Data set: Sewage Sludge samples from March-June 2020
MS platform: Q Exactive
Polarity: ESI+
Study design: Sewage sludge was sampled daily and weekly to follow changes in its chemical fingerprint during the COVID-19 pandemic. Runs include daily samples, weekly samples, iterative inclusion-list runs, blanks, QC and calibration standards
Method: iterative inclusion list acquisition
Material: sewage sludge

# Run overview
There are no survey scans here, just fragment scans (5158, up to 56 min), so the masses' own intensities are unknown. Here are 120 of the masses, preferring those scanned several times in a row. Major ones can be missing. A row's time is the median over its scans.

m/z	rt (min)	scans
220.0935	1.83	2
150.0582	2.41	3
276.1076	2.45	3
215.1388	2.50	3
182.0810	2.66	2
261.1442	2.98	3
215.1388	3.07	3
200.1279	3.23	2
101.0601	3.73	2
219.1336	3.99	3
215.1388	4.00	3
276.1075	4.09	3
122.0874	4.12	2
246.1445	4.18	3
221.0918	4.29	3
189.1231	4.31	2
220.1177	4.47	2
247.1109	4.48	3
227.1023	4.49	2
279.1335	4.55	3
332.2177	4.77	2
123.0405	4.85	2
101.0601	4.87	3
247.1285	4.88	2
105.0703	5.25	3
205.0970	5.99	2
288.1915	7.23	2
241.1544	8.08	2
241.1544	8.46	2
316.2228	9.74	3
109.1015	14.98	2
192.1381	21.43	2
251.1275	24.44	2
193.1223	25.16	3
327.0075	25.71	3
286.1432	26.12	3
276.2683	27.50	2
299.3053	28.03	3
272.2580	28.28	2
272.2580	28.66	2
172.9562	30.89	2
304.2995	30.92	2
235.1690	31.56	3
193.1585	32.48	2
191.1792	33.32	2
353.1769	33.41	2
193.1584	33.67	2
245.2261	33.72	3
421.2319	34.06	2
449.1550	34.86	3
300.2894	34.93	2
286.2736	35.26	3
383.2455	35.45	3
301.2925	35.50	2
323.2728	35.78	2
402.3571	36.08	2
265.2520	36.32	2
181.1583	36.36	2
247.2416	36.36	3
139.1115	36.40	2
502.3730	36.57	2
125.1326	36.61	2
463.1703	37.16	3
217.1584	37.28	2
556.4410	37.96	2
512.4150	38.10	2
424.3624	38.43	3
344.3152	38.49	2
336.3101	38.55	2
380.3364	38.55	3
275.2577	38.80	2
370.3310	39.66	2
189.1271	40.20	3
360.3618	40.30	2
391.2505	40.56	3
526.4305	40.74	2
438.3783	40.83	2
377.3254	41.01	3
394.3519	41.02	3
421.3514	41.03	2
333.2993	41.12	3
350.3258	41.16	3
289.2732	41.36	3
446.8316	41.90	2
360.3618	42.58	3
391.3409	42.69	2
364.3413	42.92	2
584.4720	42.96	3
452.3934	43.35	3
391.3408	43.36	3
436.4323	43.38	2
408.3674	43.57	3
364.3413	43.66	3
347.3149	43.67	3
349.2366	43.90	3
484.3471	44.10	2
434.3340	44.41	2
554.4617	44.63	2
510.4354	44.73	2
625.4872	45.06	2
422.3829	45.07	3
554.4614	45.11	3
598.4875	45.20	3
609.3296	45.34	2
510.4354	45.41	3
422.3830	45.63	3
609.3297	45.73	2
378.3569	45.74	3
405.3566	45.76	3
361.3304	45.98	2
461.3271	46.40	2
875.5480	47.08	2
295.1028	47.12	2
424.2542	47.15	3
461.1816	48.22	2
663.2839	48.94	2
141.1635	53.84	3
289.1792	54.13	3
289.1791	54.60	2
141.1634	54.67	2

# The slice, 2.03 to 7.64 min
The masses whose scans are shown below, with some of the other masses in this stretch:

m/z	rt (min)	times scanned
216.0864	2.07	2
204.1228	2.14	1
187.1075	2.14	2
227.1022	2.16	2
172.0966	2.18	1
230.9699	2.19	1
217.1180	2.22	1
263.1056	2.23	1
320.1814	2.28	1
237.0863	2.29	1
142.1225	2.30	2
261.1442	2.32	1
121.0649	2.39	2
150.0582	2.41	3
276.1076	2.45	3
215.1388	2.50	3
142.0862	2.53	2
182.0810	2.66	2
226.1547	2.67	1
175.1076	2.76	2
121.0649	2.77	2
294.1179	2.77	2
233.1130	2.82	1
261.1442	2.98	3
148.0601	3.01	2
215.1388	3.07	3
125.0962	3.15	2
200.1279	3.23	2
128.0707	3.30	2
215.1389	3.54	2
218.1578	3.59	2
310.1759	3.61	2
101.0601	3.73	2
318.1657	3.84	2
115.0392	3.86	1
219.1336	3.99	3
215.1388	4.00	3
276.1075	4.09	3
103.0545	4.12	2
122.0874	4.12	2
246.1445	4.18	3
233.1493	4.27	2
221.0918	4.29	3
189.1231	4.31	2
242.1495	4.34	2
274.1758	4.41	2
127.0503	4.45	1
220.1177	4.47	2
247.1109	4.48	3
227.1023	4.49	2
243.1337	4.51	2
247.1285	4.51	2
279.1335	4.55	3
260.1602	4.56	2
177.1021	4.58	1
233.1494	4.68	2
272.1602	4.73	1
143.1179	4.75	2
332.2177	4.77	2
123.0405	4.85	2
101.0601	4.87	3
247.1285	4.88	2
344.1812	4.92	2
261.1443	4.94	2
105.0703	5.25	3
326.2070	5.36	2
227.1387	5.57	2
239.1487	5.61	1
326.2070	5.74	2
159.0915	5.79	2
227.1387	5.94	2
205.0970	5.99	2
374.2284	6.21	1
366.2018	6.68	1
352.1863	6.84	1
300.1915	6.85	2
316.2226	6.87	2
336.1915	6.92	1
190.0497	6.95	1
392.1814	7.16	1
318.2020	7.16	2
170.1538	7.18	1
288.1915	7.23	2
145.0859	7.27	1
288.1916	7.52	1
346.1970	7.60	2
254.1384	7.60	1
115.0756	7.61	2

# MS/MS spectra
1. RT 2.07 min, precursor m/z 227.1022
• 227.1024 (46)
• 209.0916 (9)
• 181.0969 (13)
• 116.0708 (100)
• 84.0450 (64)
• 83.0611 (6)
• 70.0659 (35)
Neutral formula C10H14N2O4 ([M+H]+); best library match PyroGlu-Pro, SMILES O=C1CCC(C(=O)N2CCCC2C(=O)O)N1.
Fragment ions: m/z 70.0659 C4H8N+ pyrrolinium (proline/pyrrolidine immonium) | m/z 84.0450 C4H6NO+ from *C1CCC(=O)N1 | m/z 116.0708 C5H10NO2+ | m/z 181.0969 C9H13N2O2+ | m/z 227.1024 C10H15N2O4+ precursor

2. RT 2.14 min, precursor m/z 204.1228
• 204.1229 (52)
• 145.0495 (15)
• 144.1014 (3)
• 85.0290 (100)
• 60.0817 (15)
The ion is C9H18NO4+. (p = 1.00). Class: Carboxylic acids and derivatives.
Fragment ions: m/z 60.0817 C3H10N+ | m/z 85.0290 C4H5O2+ | m/z 145.0495 C6H9O4+ | m/z 204.1229 C9H18NO4+ precursor

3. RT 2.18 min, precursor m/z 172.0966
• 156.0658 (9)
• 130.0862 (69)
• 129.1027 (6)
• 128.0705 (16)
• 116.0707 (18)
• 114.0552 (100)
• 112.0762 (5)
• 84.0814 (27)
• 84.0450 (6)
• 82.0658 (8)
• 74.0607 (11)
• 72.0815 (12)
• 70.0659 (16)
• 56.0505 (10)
The ion is C8H14NO3+. (p = 0.99).
Fragment ions: m/z 56.0505 C3H6N+ | m/z 70.0659 C4H8N+ | m/z 72.0815 C4H10N+ | m/z 74.0607 C3H8NO+ | m/z 82.0658 C5H8N+ | m/z 84.0450 C4H6NO+ | m/z 84.0814 C5H10N+ | m/z 112.0762 C6H10NO+ | m/z 114.0552 C5H8NO2+ | m/z 116.0707 C5H10NO2+ | m/z 128.0705 C6H10NO2+ | m/z 130.0862 C6H12NO2+ | m/z 156.0658 C7H10NO3+

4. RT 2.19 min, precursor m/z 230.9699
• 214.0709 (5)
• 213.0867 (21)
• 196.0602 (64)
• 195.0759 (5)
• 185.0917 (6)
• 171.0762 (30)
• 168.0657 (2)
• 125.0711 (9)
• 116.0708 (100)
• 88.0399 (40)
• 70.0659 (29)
No confident formula. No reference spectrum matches.

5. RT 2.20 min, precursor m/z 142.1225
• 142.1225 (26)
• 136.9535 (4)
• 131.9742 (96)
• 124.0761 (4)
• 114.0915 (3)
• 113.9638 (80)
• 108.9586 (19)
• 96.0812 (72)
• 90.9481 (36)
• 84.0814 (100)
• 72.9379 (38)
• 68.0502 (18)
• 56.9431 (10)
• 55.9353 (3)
Likely inorganic or metal-containing ion. (p = 0.80)

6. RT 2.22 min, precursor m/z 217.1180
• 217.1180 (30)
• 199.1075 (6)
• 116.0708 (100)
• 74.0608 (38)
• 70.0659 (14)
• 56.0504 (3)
Neutral formula C9H16N2O4 ([M+H]+); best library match H-thr-pro-oh, SMILES CC(O)C(N)C(=O)N1CCCC1C(=O)O.
Fragment ions: m/z 56.0504 C3H6N+ | m/z 70.0659 C4H8N+ pyrrolinium (proline/pyrrolidine immonium) | m/z 74.0608 C3H8NO+ | m/z 116.0708 C5H10NO2+ from *N1CCCC1C(=O)O | m/z 199.1075 C9H15N2O3+ | m/z 217.1180 C9H17N2O4+ precursor

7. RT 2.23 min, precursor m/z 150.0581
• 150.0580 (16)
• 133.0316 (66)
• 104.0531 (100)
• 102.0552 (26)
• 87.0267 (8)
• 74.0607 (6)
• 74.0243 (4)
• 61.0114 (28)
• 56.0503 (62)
Methionine, C5H11NO2S, [M+H]+, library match (level 2). SMILES CSCCC(N)C(=O)O.
Fragment ions: m/z 56.0503 C3H6N+ | m/z 61.0114 C2H5S+ | m/z 74.0243 C2H4NO2+ | m/z 74.0607 C3H8NO+ | m/z 87.0267 C4H7S+ | m/z 102.0552 C4H8NO2+ | m/z 104.0531 C4H10NS+ | m/z 133.0316 C5H9O2S+ | m/z 150.0580 C5H12NO2S+ precursor

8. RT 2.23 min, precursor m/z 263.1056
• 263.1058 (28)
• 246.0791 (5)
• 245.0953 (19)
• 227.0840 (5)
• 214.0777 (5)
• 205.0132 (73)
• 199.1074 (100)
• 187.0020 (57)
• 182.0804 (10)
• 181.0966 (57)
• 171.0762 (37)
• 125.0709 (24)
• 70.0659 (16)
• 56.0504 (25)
Likely formula C10H18N2O4S ([M+H]+, ion C10H19N2O4S+). (p = 0.95).
Candidates for C10H18N2O4S [M+H]+, with the chance of each: 17% CS(=O)CCC(N)C(=O)N1CCCC1C(=O)O (in silico) | 83% none of these
Fragment ions: m/z 56.0504 C3H6N+ | m/z 70.0659 C4H8N+ | m/z 125.0709 C6H9N2O+ | m/z 171.0762 C7H11N2O3+ | m/z 199.1074 C9H15N2O3+ | m/z 245.0953 C10H17N2O3S+ | m/z 263.1058 C10H19N2O4S+ precursor

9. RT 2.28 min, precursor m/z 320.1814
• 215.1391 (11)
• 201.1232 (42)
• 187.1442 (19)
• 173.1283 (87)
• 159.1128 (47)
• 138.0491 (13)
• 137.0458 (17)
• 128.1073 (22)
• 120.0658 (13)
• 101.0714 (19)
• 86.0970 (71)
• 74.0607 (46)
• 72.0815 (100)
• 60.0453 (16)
Likely formula C13H25N3O6 ([M+H]+, ion C13H26N3O6+). (p = 0.96).
Candidates for C13H25N3O6 [M+H]+, with the chance of each: 48% Val-Thr-Thr, CC(C)C(N)C(=O)NC(C(=O)NC(C(=O)O)C(C)O)C(C)O | 52% none of these
Fragment ions: m/z 60.0453 C2H6NO+ | m/z 72.0815 C4H10N+ | m/z 74.0607 C3H8NO+ | m/z 86.0970 C5H12N+ | m/z 101.0714 C4H9N2O+ | m/z 120.0658 C4H10NO3+ | m/z 128.1073 C7H14NO+ | m/z 137.0458 C4H9O5+ | m/z 159.1128 C7H15N2O2+ | m/z 173.1283 C8H17N2O2+ | m/z 187.1442 C9H19N2O2+ | m/z 201.1232 C9H17N2O3+ | m/z 215.1391 C10H19N2O3+

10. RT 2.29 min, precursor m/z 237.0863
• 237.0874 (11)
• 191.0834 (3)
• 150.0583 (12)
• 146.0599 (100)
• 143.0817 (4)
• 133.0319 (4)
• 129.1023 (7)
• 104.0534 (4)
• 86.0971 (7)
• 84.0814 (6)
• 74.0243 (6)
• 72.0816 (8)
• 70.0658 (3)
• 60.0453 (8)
The ion is C11H13N2O4+. (p = 0.99).
Candidates for C11H12N2O4 [M+H]+, with the chance of each: 34% 3-(3-hydroxy-2-oxo-2,3-dihydro-1H-indol-3-yl)-alanine, NC(CC1(O)C(=O)Nc2ccccc21)C(=O)O | 6% O=C(O)C(Cc1c[nH]c2ccc(O)cc12)NO | 4% Formylkynurenine, NC(CC(=O)c1ccccc1NC=O)C(=O)O | 56% none of these
Fragment ions: m/z 60.0453 C2H6NO+ | m/z 74.0243 C2H4NO2+ | m/z 84.0814 C5H10N+ | m/z 146.0599 C9H8NO+ | m/z 237.0874 C11H13N2O4+ precursor

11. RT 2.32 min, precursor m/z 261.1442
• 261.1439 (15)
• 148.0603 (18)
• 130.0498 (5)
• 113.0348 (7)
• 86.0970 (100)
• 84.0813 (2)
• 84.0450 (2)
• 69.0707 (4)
Leu-Glu, C11H20N2O5, [M+H]+, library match (level 2). SMILES CC(C)CC(N)C(=O)NC(CCC(=O)O)C(=O)O The spectrum does not separate it from Isoleucylglutamate (CCC(C)C(N)C(=O)NC(CCC(=O)O)C(=O)O).
Fragment ions: m/z 69.0707 C5H9+ | m/z 84.0450 C4H6NO+ | m/z 84.0813 C5H10N+ | m/z 86.0970 C5H12N+ | m/z 130.0498 C5H8NO3+ | m/z 148.0603 C5H10NO4+ | m/z 261.1439 C11H21N2O5+ precursor

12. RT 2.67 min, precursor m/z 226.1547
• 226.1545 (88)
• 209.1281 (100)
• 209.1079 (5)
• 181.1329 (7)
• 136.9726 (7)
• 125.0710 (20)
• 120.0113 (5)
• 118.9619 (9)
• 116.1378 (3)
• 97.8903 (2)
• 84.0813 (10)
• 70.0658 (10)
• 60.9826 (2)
Likely formula C11H19N3O2 ([M+H]+, ion C11H20N3O2+). (p = 0.95).
Candidates for C11H19N3O2 [M+H]+, with the chance of each: 40% NCCCCC1NC(=O)C2CCCN2C1=O | 60% none of these
Fragment ions: m/z 70.0658 C4H8N+ | m/z 84.0813 C5H10N+ | m/z 125.0710 C6H9N2O+ | m/z 209.1281 C11H17N2O2+ | m/z 226.1545 C11H20N3O2+ precursor

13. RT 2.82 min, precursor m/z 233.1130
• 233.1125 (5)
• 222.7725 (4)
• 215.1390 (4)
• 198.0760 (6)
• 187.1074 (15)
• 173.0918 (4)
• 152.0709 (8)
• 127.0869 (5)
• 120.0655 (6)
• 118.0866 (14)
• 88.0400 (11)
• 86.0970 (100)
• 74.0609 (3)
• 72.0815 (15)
Likely formula C9H16N2O5 ([M+H]+, ion C9H17N2O5+). (p = 0.98).
Candidates for C9H16N2O5 [M+H]+, with the chance of each: 18% Aspartyl-Valine, CC(C)C(NC(=O)C(N)CC(=O)O)C(=O)O | 82% none of these
Fragment ions: m/z 72.0815 C4H10N+ | m/z 86.0970 C5H12N+ | m/z 88.0400 C3H6NO2+ | m/z 118.0866 C5H12NO2+ | m/z 120.0655 C4H10NO3+ | m/z 127.0869 C6H11N2O+ | m/z 152.0709 C8H10NO2+ | m/z 187.1074 C8H15N2O3+ | m/z 198.0760 C9H12NO4+ | m/z 233.1125 C9H17N2O5+ precursor

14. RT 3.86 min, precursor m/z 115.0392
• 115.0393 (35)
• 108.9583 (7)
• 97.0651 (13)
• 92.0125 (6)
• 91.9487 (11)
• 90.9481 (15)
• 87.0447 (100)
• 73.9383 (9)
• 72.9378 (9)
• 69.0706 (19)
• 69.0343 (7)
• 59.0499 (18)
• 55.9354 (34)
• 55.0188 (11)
The ion is C5H7O3+. May be an in-source fragment. (p = 1.00).
Fragment ions: m/z 55.0188 C3H3O+ | m/z 59.0499 C3H7O+ | m/z 69.0343 C4H5O+ | m/z 87.0447 C4H7O2+ | m/z 115.0393 C5H7O3+ precursor

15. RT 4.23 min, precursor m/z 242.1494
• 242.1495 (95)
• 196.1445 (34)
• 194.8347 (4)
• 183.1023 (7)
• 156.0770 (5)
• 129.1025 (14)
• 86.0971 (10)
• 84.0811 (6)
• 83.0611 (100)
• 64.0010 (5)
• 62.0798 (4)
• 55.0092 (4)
The ion is C11H20N3O3+. (p = 0.99). Class: Carboxylic acids and derivatives.
Fragment ions: m/z 83.0611 C4H7N2+ | m/z 84.0811 C5H10N+ | m/z 86.0971 C5H12N+ | m/z 129.1025 C6H13N2O+ | m/z 156.0770 C6H10N3O2+ | m/z 183.1023 C10H15O3+ | m/z 196.1445 C10H18N3O+ | m/z 242.1495 C11H20N3O3+ precursor

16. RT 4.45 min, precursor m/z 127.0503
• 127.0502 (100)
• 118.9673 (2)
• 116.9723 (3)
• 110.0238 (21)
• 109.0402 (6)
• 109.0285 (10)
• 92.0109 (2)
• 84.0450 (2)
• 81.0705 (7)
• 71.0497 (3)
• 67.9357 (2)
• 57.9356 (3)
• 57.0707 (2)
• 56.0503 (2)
Likely formula C5H6N2O2 ([M+H]+, ion C5H7N2O2+). (p = 0.98).
Candidates for C5H6N2O2 [M+H]+, with the chance of each: 39% Thymine, Cc1cnc(O)nc1O | 8% 6-methyl-1H-pyrimidine-2,4-dione, Cc1cc(=O)[nH]c(=O)[nH]1 | 4% 2-amino-6-methyl-1,3-oxazin-4-one, Cc1cc(=O)nc(N)o1 | 49% none of these
Fragment ions: m/z 56.0503 C3H6N+ | m/z 71.0497 C4H7O+ | m/z 84.0450 C4H6NO+ | m/z 109.0402 C5H5N2O+ | m/z 110.0238 C5H4NO2+ | m/z 127.0502 C5H7N2O2+ precursor

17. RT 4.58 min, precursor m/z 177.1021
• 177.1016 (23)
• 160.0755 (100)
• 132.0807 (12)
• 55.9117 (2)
Likely formula C10H12N2O ([M+H]+, ion C10H13N2O+). (p = 0.98).
Fragment ions: m/z 132.0807 C9H10N+ | m/z 160.0755 C10H10NO+ | m/z 177.1016 C10H13N2O+ precursor

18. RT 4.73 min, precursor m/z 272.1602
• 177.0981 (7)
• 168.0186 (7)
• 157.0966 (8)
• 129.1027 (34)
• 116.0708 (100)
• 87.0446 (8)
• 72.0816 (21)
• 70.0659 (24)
Likely formula C12H21N3O4 ([M+H]+, ion C12H22N3O4+). (p = 0.98).
Candidates for C12H21N3O4 [M+H]+, with the chance of each: 8% Val-Gly-Pro, CC(C)C(N)C(=O)NCC(=O)N1CCCC1C(=O)O | 8% Gly-Val-Pro, CC(C)C(NC(=O)CN)C(=O)N1CCCC1C(=O)O | 84% none of these
Fragment ions: m/z 70.0659 C4H8N+ | m/z 72.0816 C4H10N+ | m/z 87.0446 C4H7O2+ | m/z 116.0708 C5H10NO2+ | m/z 129.1027 C6H13N2O+ | m/z 157.0966 C7H13N2O2+

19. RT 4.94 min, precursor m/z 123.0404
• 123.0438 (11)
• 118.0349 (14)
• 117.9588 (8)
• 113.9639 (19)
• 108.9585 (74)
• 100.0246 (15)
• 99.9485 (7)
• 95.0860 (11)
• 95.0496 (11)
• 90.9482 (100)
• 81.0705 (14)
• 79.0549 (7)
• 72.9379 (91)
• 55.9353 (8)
No confident formula. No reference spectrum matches.

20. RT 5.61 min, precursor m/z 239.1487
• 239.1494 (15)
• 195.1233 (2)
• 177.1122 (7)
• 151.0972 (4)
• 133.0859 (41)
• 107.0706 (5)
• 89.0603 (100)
The ion is C10H23O6+. May be an in-source fragment. (p = 1.00).
Fragment ions: m/z 89.0603 C4H9O2+ | m/z 107.0706 C4H11O3+ | m/z 133.0859 C6H13O3+ | m/z 177.1122 C8H17O4+ | m/z 239.1494 C10H23O6+ precursor

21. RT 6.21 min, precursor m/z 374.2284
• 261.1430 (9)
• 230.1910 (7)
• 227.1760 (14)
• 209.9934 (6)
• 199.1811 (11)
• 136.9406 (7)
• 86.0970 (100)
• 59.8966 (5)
Likely formula C17H31N3O6 ([M+H]+, ion C17H32N3O6+). (p = 0.97).
Candidates for C17H31N3O6 [M+H]+, with the chance of each: 6% Ile-Ile-Glu, CCC(C)C(N)C(=O)NC(C(=O)NC(CCC(=O)O)C(=O)O)C(C)CC | 6% Leu-Leu-Glu, CC(C)CC(N)C(=O)NC(CC(C)C)C(=O)NC(CCC(=O)O)C(=O)O | 5% Ile-Leu-Glu, CCC(C)C(N)C(=O)NC(CC(C)C)C(=O)NC(CCC(=O)O)C(=O)O | 83% none of these
Fragment ions: m/z 86.0970 C5H12N+ | m/z 199.1811 C11H23N2O+ | m/z 227.1760 C12H23N2O2+ | m/z 230.1910 C16H24N+

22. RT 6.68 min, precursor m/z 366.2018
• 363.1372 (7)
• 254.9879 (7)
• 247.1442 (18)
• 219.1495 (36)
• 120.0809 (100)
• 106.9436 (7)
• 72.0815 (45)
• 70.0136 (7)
Likely formula C18H27N3O5 ([M+H]+, ion C18H28N3O5+). (p = 0.99).
Candidates for C18H27N3O5 [M+H]+, with the chance of each: 21% Phe-Val-Thr, CC(C)C(NC(=O)C(N)Cc1ccccc1)C(=O)NC(C(=O)O)C(C)O | 6% Val-Phe-Thr, CC(C)C(N)C(=O)NC(Cc1ccccc1)C(=O)NC(C(=O)O)C(C)O | 73% none of these
Fragment ions: m/z 72.0815 C4H10N+ | m/z 120.0809 C8H10N+ | m/z 219.1495 C13H19N2O+ | m/z 247.1442 C14H19N2O2+

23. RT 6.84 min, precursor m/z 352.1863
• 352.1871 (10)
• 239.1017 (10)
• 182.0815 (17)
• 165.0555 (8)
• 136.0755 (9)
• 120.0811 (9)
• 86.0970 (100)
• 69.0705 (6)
Likely formula C17H25N3O5 ([M+H]+, ion C17H26N3O5+). (p = 0.97). Class: Polypeptides.
Candidates for C17H25N3O5 [M+H]+, with the chance of each: 47% Ile-Gly-Tyr, CCC(C)C(N)C(=O)NCC(=O)NC(Cc1ccc(O)cc1)C(=O)O | 5% Gly-Leu-Tyr, CC(C)CC(NC(=O)CN)C(=O)NC(Cc1ccc(O)cc1)C(=O)O | 3% Leu-Gly-Tyr, CC(C)CC(N)C(=O)NCC(=O)NC(Cc1ccc(O)cc1)C(=O)O | 45% none of these
Fragment ions: m/z 69.0705 C5H9+ | m/z 86.0970 C5H12N+ | m/z 120.0811 C8H10N+ | m/z 136.0755 C8H10NO+ | m/z 165.0555 C9H9O3+ | m/z 182.0815 C9H12NO3+ | m/z 352.1871 C17H26N3O5+ precursor

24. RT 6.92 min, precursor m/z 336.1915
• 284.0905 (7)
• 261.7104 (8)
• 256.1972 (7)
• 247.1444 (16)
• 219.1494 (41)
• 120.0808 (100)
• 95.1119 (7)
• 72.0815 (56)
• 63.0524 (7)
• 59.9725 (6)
Likely formula C17H25N3O4 ([M+H]+, ion C17H26N3O4+). (p = 0.96).
Candidates for C17H25N3O4 [M+H]+, with the chance of each: 12% Phe-Val-Ala, CC(NC(=O)C(NC(=O)C(N)Cc1ccccc1)C(C)C)C(=O)O | 8% Val-Phe-Ala, CC(NC(=O)C(Cc1ccccc1)NC(=O)C(N)C(C)C)C(=O)O | 80% none of these
Fragment ions: m/z 72.0815 C4H10N+ | m/z 120.0808 C8H10N+ | m/z 219.1494 C13H19N2O+ | m/z 247.1444 C14H19N2O2+

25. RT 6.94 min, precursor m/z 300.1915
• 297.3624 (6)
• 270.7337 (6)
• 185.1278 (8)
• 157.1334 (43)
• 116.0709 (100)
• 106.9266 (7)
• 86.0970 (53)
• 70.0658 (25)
Likely formula C14H25N3O4 ([M+H]+, ion C14H26N3O4+). (p = 1.00).
Candidates for C14H25N3O4 [M+H]+, with the chance of each: 11% Ala-Ile-Pro, CCC(C)C(NC(=O)C(C)N)C(=O)N1CCCC1C(=O)O | 9% Ala-Leu-Pro, CC(C)CC(NC(=O)C(C)N)C(=O)N1CCCC1C(=O)O | 80% none of these
Fragment ions: m/z 70.0658 C4H8N+ | m/z 86.0970 C5H12N+ | m/z 116.0709 C5H10NO2+ | m/z 157.1334 C8H17N2O+

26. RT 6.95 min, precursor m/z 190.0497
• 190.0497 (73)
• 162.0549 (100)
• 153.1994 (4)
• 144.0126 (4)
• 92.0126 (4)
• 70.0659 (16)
Likely formula C10H7NO3 ([M+H]+, ion C10H8NO3+). (p = 0.93).
Candidates for C10H7NO3 [M+H]+, with the chance of each: 38% Kynurenic acid, O=C(O)c1cc(=O)c2ccccc2[nH]1 | 6% (8-hydroxyquinolin-2-yl) formate, O=COc1ccc2cccc(O)c2n1 | 4% 8-hydroxy-2-quinolinecarboxylic acid, O=C(O)c1ccc2cccc(O)c2n1 | 52% none of these
Fragment ions: m/z 162.0549 C9H8NO2+ | m/z 190.0497 C10H8NO3+ precursor

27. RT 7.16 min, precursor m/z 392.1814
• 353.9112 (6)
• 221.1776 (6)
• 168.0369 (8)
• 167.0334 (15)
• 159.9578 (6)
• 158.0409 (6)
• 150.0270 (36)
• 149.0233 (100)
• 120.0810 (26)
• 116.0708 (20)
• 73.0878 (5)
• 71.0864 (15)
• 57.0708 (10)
Tentative composition C19H26N3O6+. This spectrum alone may not be enough to confirm it. (p = 0.81).
Candidates for C19H25N3O6 [M+H]+, with the chance of each: 17% Phe-Glu-Pro, NC(Cc1ccccc1)C(=O)NC(CCC(=O)O)C(=O)N1CCCC1C(=O)O | 83% none of these
Fragment ions: m/z 57.0708 C4H9+ | m/z 71.0864 C5H11+ | m/z 116.0708 C5H10NO2+ | m/z 120.0810 C8H10N+ | m/z 149.0233 C8H5O3+ | m/z 167.0334 C8H7O4+

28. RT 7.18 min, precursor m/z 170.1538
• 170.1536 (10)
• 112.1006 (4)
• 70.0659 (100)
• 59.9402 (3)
Likely formula C10H19NO ([M+H]+, ion C10H20NO+). (p = 0.91).
Fragment ions: m/z 70.0659 C4H8N+ | m/z 170.1536 C10H20NO+ precursor

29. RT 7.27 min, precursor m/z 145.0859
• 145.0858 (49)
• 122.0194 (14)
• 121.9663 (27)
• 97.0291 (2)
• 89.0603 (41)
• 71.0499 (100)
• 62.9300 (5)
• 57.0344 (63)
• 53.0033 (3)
The ion is C7H13O3+. (p = 1.00).
Fragment ions: m/z 57.0344 C3H5O+ | m/z 71.0499 C4H7O+ | m/z 89.0603 C4H9O2+ | m/z 145.0858 C7H13O3+ precursor

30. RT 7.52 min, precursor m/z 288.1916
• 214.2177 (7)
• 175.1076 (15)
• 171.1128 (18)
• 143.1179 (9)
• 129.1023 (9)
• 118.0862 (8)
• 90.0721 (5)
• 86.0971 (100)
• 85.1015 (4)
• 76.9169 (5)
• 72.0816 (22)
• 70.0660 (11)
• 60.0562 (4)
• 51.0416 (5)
Tentatively Ile-Gly-Val, CCC(C)C(N)C(=O)NCC(=O)NC(C(=O)O)C(C)C or a related isomer (C13H25N3O4, [M+H]+). (p = 0.55).
Fragment ions: m/z 70.0660 C4H8N+ | m/z 72.0816 C4H10N+ | m/z 85.1015 C6H13+ | m/z 86.0971 C5H12N+ | m/z 118.0862 C5H12NO2+ | m/z 129.1023 C6H13N2O+ | m/z 143.1179 C7H15N2O+ | m/z 171.1128 C8H15N2O2+ | m/z 175.1076 C7H15N2O3+

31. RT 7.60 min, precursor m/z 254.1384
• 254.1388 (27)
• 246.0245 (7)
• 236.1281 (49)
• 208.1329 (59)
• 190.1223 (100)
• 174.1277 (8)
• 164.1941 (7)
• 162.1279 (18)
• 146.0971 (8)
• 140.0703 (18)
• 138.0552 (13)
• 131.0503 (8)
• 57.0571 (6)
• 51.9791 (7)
Likely formula C13H19NO4 ([M+H]+, ion C13H20NO4+). (p = 0.91).
Fragment ions: m/z 131.0503 C9H7O+ | m/z 138.0552 C7H8NO2+ | m/z 140.0703 C7H10NO2+ | m/z 146.0971 C10H12N+ | m/z 162.1279 C11H16N+ | m/z 174.1277 C12H16N+ | m/z 190.1223 C12H16NO+ | m/z 208.1329 C12H18NO2+ | m/z 236.1281 C13H18NO3+ | m/z 254.1388 C13H20NO4+ precursor

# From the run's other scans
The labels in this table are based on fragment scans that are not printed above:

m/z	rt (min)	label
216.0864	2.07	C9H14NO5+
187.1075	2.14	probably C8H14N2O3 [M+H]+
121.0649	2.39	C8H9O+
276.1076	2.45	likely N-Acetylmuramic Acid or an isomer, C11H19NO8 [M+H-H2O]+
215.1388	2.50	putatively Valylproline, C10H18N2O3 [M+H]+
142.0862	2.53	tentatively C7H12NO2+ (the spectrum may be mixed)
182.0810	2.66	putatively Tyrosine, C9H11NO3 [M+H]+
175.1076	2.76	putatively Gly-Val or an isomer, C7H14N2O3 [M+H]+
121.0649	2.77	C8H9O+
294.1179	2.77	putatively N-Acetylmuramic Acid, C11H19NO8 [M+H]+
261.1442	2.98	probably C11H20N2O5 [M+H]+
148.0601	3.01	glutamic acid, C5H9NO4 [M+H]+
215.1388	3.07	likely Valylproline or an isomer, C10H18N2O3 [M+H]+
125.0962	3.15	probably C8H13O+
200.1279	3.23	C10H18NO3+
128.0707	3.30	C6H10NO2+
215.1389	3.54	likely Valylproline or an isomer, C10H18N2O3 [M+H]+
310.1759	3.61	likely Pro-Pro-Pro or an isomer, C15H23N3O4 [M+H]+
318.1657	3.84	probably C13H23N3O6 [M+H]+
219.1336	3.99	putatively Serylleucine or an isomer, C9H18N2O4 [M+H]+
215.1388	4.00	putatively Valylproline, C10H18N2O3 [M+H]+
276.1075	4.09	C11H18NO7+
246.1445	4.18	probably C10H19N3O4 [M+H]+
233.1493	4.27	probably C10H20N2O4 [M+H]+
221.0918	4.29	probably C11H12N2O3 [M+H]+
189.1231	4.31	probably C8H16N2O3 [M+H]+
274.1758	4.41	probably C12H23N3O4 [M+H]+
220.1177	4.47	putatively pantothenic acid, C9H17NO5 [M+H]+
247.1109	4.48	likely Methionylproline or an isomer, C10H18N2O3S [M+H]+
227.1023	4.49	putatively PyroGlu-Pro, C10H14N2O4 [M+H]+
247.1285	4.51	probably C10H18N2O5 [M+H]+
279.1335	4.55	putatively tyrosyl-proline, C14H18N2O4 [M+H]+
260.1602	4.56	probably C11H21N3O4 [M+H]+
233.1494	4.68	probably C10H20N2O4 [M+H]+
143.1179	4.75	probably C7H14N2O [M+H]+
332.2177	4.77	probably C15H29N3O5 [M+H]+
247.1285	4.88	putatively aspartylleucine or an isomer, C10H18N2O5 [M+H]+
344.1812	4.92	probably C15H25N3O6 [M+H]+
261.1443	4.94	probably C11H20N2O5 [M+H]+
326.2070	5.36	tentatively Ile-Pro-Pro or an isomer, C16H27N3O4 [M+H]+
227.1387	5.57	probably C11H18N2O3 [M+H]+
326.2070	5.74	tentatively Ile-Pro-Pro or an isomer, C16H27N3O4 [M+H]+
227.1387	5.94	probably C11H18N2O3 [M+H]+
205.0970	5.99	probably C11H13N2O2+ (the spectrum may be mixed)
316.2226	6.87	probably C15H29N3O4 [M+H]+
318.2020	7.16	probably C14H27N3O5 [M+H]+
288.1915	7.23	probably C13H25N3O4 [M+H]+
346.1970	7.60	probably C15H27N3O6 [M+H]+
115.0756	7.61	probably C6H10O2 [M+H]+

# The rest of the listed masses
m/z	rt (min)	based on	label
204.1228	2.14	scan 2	C9H18NO4+
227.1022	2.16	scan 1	putatively PyroGlu-Pro, C10H14N2O4 [M+H]+
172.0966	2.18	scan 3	C8H14NO3+
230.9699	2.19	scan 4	not assigned
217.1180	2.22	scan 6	putatively H-thr-pro-oh, C9H16N2O4 [M+H]+
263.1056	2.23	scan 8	probably C10H18N2O4S [M+H]+
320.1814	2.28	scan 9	probably C13H25N3O6 [M+H]+
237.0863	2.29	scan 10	C11H13N2O4+
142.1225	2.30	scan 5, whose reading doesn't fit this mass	not assigned
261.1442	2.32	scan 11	putatively Leu-Glu or an isomer, C11H20N2O5 [M+H]+
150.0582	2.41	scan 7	putatively Methionine, C5H11NO2S [M+H]+
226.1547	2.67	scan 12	probably C11H19N3O2 [M+H]+
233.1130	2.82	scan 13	probably C9H16N2O5 [M+H]+
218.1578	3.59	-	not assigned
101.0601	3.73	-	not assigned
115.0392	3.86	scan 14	C5H7O3+
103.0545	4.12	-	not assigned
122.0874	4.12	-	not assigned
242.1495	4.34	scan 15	C11H20N3O3+
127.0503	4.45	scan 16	probably C5H6N2O2 [M+H]+
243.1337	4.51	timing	probably [M+H-NH3]+ of the molecule that gives 260.1602 (C11H21N3O4)
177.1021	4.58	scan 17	probably C10H12N2O [M+H]+
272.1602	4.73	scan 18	probably C12H21N3O4 [M+H]+
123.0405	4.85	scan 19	not assigned
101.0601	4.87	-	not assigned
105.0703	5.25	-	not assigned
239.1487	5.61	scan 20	C10H23O6+
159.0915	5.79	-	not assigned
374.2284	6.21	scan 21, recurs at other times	probably C17H31N3O6 [M+H]+ (perhaps background, or a peak's tail)
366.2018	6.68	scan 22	probably C18H27N3O5 [M+H]+
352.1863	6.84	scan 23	probably C17H25N3O5 [M+H]+
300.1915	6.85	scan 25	probably C14H25N3O4 [M+H]+
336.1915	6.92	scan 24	probably C17H25N3O4 [M+H]+
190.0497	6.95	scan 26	probably C10H7NO3 [M+H]+
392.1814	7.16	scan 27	tentatively C19H26N3O6+
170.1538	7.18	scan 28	probably C10H19NO [M+H]+
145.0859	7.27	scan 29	C7H13O3+
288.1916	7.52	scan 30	tentatively Ile-Gly-Val or an isomer, C13H25N3O4 [M+H]+
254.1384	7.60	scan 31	probably C13H19NO4 [M+H]+

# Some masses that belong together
- At 4.56 min, 2 masses probably come from one molecule, C11H21N3O4: 260.1602 [M+H]+ and 243.1337 [M+H-NH3]+.